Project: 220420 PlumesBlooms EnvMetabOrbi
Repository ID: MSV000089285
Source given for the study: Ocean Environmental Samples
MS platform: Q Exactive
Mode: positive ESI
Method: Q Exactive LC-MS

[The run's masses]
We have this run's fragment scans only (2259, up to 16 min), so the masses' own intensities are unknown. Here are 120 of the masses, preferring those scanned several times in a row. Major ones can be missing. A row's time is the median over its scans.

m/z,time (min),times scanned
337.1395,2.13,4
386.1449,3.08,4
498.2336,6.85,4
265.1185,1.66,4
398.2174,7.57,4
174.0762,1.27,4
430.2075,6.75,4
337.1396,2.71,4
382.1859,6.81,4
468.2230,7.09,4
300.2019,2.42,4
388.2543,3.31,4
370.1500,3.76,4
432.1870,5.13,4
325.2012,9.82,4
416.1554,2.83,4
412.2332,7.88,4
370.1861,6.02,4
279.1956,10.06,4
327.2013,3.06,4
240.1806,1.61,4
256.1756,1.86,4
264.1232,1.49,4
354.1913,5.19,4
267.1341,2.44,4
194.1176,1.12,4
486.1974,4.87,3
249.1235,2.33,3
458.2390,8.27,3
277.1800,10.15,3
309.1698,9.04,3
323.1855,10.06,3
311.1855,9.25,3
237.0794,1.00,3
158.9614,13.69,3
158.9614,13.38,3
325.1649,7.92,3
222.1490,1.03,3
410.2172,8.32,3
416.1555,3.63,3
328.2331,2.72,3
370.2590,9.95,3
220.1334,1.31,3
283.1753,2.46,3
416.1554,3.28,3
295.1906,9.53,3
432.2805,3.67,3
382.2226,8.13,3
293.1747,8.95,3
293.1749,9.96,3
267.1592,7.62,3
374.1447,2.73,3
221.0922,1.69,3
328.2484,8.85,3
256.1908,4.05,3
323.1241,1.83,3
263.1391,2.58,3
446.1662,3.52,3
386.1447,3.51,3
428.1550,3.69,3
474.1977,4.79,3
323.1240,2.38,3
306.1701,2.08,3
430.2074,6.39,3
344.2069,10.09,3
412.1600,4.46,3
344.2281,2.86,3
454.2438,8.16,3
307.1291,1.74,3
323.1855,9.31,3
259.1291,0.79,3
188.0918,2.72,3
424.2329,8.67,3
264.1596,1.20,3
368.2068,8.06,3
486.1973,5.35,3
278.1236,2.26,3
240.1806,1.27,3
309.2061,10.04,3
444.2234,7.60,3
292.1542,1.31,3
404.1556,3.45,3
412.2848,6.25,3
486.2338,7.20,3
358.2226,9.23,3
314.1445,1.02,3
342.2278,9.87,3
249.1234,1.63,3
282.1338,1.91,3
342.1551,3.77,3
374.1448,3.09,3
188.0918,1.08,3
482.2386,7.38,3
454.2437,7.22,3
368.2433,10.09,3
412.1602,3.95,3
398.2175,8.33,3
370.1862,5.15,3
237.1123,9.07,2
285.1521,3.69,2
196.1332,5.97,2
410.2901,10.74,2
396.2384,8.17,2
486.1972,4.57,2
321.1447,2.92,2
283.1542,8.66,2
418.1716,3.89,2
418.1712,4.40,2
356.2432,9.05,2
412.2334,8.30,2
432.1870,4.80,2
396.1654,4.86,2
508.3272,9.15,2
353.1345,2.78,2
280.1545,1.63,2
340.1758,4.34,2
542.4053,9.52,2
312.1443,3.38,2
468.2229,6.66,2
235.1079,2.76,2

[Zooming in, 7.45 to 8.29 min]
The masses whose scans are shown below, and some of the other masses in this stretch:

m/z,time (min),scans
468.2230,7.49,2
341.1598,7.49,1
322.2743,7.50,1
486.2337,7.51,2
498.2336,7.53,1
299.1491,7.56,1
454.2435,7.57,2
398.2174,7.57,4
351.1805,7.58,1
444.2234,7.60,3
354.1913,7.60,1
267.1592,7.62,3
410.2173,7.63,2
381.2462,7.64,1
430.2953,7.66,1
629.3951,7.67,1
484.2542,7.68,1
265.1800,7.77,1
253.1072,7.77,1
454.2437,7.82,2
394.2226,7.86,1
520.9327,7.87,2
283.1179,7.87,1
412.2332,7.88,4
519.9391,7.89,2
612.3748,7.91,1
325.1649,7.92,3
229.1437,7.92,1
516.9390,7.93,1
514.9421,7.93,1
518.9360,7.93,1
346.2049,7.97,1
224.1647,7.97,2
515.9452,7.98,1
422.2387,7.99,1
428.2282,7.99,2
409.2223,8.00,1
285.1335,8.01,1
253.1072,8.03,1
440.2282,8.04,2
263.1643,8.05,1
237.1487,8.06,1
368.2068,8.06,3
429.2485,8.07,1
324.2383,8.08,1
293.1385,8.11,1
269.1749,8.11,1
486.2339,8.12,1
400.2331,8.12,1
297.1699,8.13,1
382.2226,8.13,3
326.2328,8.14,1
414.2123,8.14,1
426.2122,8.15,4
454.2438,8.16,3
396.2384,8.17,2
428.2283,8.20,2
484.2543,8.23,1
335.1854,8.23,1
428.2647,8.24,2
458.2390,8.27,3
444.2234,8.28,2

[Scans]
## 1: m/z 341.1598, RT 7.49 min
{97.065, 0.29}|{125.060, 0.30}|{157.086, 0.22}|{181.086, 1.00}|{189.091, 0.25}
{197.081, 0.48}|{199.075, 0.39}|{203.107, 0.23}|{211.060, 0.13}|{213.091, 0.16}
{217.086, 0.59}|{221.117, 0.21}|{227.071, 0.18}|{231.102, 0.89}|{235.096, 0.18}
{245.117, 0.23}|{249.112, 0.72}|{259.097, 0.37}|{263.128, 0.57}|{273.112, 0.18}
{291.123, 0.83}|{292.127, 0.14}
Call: Peaks explained: 231.102 C14H15O3+, 181.086 C10H13O3+. Ion C17H25O7+, likely [M+H]+ of C17H24O7; structure open.

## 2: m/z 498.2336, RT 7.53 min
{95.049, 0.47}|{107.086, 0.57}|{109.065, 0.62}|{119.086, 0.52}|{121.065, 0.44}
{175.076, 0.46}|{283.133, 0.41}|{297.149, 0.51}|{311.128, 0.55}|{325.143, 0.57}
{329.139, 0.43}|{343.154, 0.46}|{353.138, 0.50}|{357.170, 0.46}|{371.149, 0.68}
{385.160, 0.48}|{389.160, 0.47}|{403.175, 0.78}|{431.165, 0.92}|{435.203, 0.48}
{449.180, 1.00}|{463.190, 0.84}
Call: Peaks explained: 449.180 C23H29O9+, 403.175 C22H27O7+, 371.149 C21H23O6+, 119.086 C9H11+, 109.065 C7H9O+, 107.086 C8H11+. Ion C24H36NO10+, likely [M+NH4]+ of C24H32O10; structure open.

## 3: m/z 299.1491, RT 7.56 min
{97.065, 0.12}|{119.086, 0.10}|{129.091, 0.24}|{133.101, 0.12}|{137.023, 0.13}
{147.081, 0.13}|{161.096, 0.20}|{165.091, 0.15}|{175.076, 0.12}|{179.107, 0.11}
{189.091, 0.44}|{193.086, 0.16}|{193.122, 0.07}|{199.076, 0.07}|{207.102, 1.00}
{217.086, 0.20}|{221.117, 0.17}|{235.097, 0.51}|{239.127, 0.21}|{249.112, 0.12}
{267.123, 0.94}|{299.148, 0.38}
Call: Fragments: 267.123 C14H19O5+, 235.097 C13H15O4+, 207.102 C12H15O3+, 189.091 C12H13O2+. Ion C15H23O6+, likely [M+H]+ of C15H22O6; structure open.

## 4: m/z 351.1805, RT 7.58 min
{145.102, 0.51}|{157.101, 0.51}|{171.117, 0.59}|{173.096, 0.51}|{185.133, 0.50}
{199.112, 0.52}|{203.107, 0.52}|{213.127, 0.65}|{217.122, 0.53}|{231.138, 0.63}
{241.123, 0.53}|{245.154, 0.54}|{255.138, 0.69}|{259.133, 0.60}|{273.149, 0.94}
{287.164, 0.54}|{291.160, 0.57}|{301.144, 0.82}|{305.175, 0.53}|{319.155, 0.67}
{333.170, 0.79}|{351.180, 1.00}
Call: Assigned ions: 301.144 C18H21O4+, 273.149 C17H21O3+. The ion is C19H27O6+.

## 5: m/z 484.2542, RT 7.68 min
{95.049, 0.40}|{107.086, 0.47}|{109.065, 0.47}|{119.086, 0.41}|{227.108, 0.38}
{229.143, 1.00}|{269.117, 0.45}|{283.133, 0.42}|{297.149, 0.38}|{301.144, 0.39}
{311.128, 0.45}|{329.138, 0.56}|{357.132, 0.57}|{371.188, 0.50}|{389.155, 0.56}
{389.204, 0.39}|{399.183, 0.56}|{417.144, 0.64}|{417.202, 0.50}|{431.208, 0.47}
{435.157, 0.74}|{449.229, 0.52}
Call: Assigned product ions: 229.143 C12H21O4+, 109.065 C7H9O+, 107.086 C8H11+. The ion is C24H38NO9+.

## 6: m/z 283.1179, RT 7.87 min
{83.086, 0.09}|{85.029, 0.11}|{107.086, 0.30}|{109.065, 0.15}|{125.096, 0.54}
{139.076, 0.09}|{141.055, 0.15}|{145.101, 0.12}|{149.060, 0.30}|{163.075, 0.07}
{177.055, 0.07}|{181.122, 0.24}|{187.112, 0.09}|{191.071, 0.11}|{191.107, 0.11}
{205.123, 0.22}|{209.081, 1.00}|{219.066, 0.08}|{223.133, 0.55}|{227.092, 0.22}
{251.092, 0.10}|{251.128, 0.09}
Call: Fragment formulas: 209.081 C11H13O4+, 125.096 C8H13O+. Ion C14H19O6+, likely [M+H]+ of C14H18O6; structure open.

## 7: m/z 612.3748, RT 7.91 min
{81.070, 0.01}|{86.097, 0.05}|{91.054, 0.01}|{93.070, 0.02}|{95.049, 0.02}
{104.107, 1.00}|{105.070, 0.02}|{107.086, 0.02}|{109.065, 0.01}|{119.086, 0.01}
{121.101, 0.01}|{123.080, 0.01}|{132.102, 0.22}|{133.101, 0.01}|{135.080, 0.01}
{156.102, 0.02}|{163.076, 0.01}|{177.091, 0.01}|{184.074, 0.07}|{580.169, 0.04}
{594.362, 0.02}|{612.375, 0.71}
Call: Ranked ion formulas (unconfirmed): C32H54NO10+ 0.88. If C32H54NO10+: assigned product ions: 132.102 C6H14NO2+, 104.107 C5H14NO+, 86.097 C5H12N+. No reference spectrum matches.

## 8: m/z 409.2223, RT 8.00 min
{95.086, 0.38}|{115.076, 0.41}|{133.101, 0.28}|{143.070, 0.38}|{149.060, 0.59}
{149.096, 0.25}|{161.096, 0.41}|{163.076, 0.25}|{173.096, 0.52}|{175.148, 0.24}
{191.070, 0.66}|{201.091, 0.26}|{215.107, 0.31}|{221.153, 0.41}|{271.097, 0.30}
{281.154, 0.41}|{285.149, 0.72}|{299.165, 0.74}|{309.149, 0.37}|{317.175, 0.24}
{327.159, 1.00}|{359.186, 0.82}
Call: Fragment formulas: 359.186 C21H27O5+, 327.159 C20H23O4+, 299.165 C19H23O3+, 191.070 C11H11O3+. Ion C22H33O7+, likely [M+H]+ of C22H32O7; structure open.

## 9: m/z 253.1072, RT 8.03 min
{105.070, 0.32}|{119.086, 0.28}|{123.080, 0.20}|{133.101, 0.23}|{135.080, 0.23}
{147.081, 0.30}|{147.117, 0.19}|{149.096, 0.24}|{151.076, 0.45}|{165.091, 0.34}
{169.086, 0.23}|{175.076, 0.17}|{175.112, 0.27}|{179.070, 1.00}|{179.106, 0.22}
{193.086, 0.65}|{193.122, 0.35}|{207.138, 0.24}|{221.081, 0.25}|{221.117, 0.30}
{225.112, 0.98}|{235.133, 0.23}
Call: Fragment formulas: 225.112 C12H17O4+, 193.086 C11H13O3+, 179.070 C10H11O3+, 151.076 C9H11O2+. The ion is C13H17O5+.

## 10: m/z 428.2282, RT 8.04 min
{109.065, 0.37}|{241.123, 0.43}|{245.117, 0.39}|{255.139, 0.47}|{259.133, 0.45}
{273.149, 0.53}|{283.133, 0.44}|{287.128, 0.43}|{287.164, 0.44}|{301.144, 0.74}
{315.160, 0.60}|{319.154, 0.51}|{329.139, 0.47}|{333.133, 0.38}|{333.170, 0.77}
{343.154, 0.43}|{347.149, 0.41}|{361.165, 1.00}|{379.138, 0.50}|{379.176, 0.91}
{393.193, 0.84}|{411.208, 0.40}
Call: Fragment formulas: 379.176 C20H27O7+, 361.165 C20H25O6+, 333.170 C19H25O5+. Ion C21H34NO8+, likely [M+NH4]+ of C21H30O8; structure open.

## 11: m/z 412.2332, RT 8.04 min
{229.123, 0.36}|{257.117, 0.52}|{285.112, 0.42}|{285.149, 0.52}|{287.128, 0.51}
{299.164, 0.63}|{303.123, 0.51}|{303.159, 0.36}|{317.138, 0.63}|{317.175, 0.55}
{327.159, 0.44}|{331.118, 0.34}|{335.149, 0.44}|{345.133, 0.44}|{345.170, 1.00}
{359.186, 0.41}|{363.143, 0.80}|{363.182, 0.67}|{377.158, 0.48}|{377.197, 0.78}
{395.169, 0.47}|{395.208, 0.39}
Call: Fragments: 377.197 C21H29O6+, 363.182 C20H27O6+, 345.170 C20H25O5+, 299.164 C19H23O3+. Ion C21H34NO7+, likely [M+NH4]+ of C21H30O7; structure open.

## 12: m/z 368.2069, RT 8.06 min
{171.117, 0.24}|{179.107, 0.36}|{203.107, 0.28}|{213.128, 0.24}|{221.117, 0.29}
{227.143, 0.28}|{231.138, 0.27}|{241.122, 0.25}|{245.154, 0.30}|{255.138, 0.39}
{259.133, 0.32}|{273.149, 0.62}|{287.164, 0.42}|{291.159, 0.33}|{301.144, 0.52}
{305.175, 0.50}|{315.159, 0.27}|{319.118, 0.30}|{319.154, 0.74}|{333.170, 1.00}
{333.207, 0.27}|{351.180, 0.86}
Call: Assigned ions: 351.180 C19H27O6+, 333.170 C19H25O5+, 319.154 C18H23O5+. Ion C19H30NO6+, likely [M+NH4]+ of C19H26O6; structure open.

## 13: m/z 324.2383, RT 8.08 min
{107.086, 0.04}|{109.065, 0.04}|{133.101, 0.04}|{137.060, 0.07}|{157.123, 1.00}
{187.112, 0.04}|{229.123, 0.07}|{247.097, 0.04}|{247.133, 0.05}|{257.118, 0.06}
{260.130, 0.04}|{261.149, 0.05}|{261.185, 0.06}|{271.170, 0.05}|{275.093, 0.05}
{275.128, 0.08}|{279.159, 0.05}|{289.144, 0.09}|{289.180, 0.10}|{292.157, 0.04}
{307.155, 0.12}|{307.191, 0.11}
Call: Peaks explained: 157.123 C9H17O2+, 137.060 C8H9O2+, 109.065 C7H9O+. Ion C15H34NO6+, likely [M+NH4]+ of C15H30O6; structure open.

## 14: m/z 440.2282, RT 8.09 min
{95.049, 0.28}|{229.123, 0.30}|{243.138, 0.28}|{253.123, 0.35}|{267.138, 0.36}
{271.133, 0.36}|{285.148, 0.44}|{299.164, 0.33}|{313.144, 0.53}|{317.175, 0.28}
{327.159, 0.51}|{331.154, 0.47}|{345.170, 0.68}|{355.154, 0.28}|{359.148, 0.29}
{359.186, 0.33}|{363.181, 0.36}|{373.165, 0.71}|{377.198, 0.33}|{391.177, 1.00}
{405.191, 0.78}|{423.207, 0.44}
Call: Peaks explained: 405.191 C22H29O7+, 391.177 C21H27O7+, 373.165 C21H25O6+. Ion C22H34NO8+, likely [M+NH4]+ of C22H30O8; structure open.

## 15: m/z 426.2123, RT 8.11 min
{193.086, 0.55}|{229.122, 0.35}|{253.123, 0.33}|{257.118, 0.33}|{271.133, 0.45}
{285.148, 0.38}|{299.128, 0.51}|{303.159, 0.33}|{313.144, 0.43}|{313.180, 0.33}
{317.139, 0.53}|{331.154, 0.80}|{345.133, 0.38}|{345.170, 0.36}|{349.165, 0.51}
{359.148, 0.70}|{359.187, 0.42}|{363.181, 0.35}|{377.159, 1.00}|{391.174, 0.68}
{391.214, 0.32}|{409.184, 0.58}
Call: Assigned product ions: 377.159 C20H25O7+, 359.148 C20H23O6+, 331.154 C19H23O5+. Ion C21H32NO8+, likely [M+NH4]+ of C21H28O8; structure open.

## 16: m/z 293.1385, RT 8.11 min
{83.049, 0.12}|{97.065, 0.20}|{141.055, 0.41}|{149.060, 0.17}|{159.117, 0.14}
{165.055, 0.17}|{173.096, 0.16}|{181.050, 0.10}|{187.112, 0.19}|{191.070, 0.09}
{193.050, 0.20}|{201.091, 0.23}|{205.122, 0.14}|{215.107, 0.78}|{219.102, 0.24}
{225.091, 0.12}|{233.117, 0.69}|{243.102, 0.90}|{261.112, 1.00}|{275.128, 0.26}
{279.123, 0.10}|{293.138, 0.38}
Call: Assigned product ions: 261.112 C15H17O4+, 243.102 C15H15O3+, 233.117 C14H17O3+, 215.107 C14H15O2+. The ion is C16H21O5+.

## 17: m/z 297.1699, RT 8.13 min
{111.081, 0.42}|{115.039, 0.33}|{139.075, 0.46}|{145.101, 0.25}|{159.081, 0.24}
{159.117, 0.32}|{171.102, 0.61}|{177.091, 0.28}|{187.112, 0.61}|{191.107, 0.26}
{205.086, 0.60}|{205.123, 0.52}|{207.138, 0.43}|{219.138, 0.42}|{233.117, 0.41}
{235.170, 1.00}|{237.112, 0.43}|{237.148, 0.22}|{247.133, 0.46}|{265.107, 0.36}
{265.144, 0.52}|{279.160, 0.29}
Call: Fragment formulas: 265.144 C15H21O4+, 247.133 C15H19O3+, 235.170 C15H23O2+, 205.123 C13H17O2+, 187.112 C13H15O+, 171.102 C9H15O3+. The ion is C16H25O5+.

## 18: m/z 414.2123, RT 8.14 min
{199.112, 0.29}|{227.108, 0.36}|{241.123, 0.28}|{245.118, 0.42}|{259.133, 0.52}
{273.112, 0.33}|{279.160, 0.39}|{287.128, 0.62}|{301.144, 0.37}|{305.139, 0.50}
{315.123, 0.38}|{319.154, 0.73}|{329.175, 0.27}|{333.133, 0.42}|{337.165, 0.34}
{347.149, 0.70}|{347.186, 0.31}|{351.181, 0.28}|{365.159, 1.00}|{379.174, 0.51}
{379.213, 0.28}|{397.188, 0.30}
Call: Peaks explained: 365.159 C19H25O7+, 319.154 C18H23O5+. Ion C20H32NO8+, likely [M+NH4]+ of C20H28O8; structure open.

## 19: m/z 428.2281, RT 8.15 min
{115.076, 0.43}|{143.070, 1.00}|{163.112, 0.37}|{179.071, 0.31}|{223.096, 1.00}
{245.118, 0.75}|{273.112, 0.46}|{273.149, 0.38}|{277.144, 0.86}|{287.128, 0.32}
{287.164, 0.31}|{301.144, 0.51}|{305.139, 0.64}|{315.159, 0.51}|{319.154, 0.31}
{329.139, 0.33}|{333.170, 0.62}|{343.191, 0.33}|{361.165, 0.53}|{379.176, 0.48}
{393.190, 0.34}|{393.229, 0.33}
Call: Assigned ions: 333.170 C19H25O5+, 277.144 C16H21O4+, 223.096 C12H15O4+, 143.070 C7H11O3+. Ion C21H34NO8+, likely [M+NH4]+ of C21H30O8; structure open.

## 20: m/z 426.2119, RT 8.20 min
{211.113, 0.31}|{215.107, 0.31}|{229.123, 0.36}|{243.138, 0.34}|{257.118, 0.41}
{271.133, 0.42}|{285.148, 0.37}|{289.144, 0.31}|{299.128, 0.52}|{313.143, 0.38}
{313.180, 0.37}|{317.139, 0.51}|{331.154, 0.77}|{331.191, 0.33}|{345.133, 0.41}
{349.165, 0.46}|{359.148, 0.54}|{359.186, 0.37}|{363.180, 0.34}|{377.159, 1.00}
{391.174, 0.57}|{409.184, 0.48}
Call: Assigned ions: 377.159 C20H25O7+, 359.148 C20H23O6+, 331.154 C19H23O5+, 299.128 C18H19O4+. Ion C21H32NO8+, likely [M+NH4]+ of C21H28O8; structure open.

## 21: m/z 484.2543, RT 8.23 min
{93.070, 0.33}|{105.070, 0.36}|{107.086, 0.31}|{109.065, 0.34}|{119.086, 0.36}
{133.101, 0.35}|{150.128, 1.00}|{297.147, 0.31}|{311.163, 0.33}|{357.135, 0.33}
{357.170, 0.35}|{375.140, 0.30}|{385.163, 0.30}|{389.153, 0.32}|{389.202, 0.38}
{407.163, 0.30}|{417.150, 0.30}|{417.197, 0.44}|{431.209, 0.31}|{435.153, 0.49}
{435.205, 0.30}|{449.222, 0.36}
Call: Fragments: 357.170 C21H25O5+, 150.128 C10H16N+, 133.101 C10H13+, 119.086 C9H11+, 109.065 C7H9O+, 105.070 C8H9+. The ion is C24H38NO9+.

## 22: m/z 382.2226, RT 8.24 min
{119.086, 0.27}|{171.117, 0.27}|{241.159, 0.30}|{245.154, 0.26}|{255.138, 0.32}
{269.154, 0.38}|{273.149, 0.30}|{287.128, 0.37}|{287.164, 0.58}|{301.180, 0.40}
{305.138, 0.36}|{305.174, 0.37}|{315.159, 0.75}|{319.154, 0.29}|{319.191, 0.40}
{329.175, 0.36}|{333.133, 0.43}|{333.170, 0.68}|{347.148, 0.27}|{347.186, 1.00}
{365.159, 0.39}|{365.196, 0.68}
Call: Fragment formulas: 365.196 C20H29O6+, 347.186 C20H27O5+, 333.170 C19H25O5+, 319.191 C19H27O4+, 315.159 C19H23O4+, 287.164 C18H23O3+. Ion C20H32NO6+, likely [M+NH4]+ of C20H28O6; structure open.

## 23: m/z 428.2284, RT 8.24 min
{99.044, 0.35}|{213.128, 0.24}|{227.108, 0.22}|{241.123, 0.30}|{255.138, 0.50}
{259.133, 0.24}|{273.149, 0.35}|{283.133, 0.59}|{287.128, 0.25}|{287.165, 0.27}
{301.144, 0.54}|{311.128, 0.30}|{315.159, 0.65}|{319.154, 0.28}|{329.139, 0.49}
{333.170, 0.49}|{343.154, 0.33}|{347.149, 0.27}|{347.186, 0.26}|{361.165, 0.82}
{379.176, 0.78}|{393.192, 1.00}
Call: Fragment formulas: 393.192 C21H29O7+, 379.176 C20H27O7+, 361.165 C20H25O6+, 315.159 C19H23O4+. Ion C21H34NO8+, likely [M+NH4]+ of C21H30O8; structure open.

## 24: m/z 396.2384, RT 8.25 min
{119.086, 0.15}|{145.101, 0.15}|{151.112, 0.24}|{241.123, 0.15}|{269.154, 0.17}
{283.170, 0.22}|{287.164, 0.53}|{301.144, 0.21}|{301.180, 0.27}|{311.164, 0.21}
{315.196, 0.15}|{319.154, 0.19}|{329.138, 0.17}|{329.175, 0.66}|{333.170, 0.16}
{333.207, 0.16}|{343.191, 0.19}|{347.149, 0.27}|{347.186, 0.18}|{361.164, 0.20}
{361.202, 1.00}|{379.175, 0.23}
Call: Fragment formulas: 361.202 C21H29O5+, 329.175 C20H25O4+, 287.164 C18H23O3+. Ion C21H34NO6+, likely [M+NH4]+ of C21H30O6; structure open.

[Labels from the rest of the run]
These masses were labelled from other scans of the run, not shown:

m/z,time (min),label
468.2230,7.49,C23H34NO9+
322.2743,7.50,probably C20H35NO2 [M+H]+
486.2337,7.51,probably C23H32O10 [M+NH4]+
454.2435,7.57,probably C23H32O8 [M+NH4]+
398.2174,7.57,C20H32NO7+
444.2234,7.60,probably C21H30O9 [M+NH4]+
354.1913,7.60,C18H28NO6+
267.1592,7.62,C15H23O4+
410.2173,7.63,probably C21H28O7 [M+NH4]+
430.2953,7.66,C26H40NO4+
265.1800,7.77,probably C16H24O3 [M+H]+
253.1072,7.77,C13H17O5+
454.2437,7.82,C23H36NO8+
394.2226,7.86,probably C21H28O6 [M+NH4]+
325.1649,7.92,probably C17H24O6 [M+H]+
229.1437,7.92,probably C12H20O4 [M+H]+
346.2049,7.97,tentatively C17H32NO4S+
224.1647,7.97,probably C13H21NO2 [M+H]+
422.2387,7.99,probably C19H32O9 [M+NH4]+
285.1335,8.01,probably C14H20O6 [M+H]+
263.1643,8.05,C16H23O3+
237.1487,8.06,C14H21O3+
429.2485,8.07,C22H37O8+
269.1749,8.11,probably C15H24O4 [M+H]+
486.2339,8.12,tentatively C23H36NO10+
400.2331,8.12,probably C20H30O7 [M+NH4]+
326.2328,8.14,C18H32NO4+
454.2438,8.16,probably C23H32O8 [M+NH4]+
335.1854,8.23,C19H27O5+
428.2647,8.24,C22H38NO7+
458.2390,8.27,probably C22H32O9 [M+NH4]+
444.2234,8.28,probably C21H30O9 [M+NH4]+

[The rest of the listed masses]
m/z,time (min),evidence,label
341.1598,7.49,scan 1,probably C17H24O7 [M+H]+
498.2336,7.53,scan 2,probably C24H32O10 [M+NH4]+
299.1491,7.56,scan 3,probably C15H22O6 [M+H]+
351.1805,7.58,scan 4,C19H27O6+
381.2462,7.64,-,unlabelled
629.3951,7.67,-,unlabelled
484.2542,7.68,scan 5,probably C24H38NO9+
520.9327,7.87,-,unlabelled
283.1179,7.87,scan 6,probably C14H18O6 [M+H]+
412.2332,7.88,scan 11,probably C21H30O7 [M+NH4]+
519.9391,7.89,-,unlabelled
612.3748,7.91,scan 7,unlabelled
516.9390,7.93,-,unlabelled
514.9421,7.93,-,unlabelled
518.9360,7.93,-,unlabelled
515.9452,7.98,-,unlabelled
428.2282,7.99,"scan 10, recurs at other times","probably C21H30O8 [M+NH4]+ (perhaps background, or a peak's tail)"
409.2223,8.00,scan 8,probably C22H32O7 [M+H]+
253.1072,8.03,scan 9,C13H17O5+
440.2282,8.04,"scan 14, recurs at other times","probably C22H30O8 [M+NH4]+ (perhaps background, or a peak's tail)"
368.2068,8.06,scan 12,probably C19H26O6 [M+NH4]+
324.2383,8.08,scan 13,probably C15H30O6 [M+NH4]+
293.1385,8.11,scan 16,C16H21O5+
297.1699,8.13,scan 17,C16H25O5+
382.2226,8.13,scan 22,probably C20H28O6 [M+NH4]+
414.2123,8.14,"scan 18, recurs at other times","probably C20H28O8 [M+NH4]+ (perhaps background, or a peak's tail)"
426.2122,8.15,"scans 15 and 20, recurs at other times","probably C21H28O8 [M+NH4]+ (perhaps background, or a peak's tail)"
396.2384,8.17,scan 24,probably C21H30O6 [M+NH4]+
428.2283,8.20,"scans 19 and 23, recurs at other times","probably C21H30O8 [M+NH4]+ (perhaps background, or a peak's tail)"
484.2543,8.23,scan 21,C24H38NO9+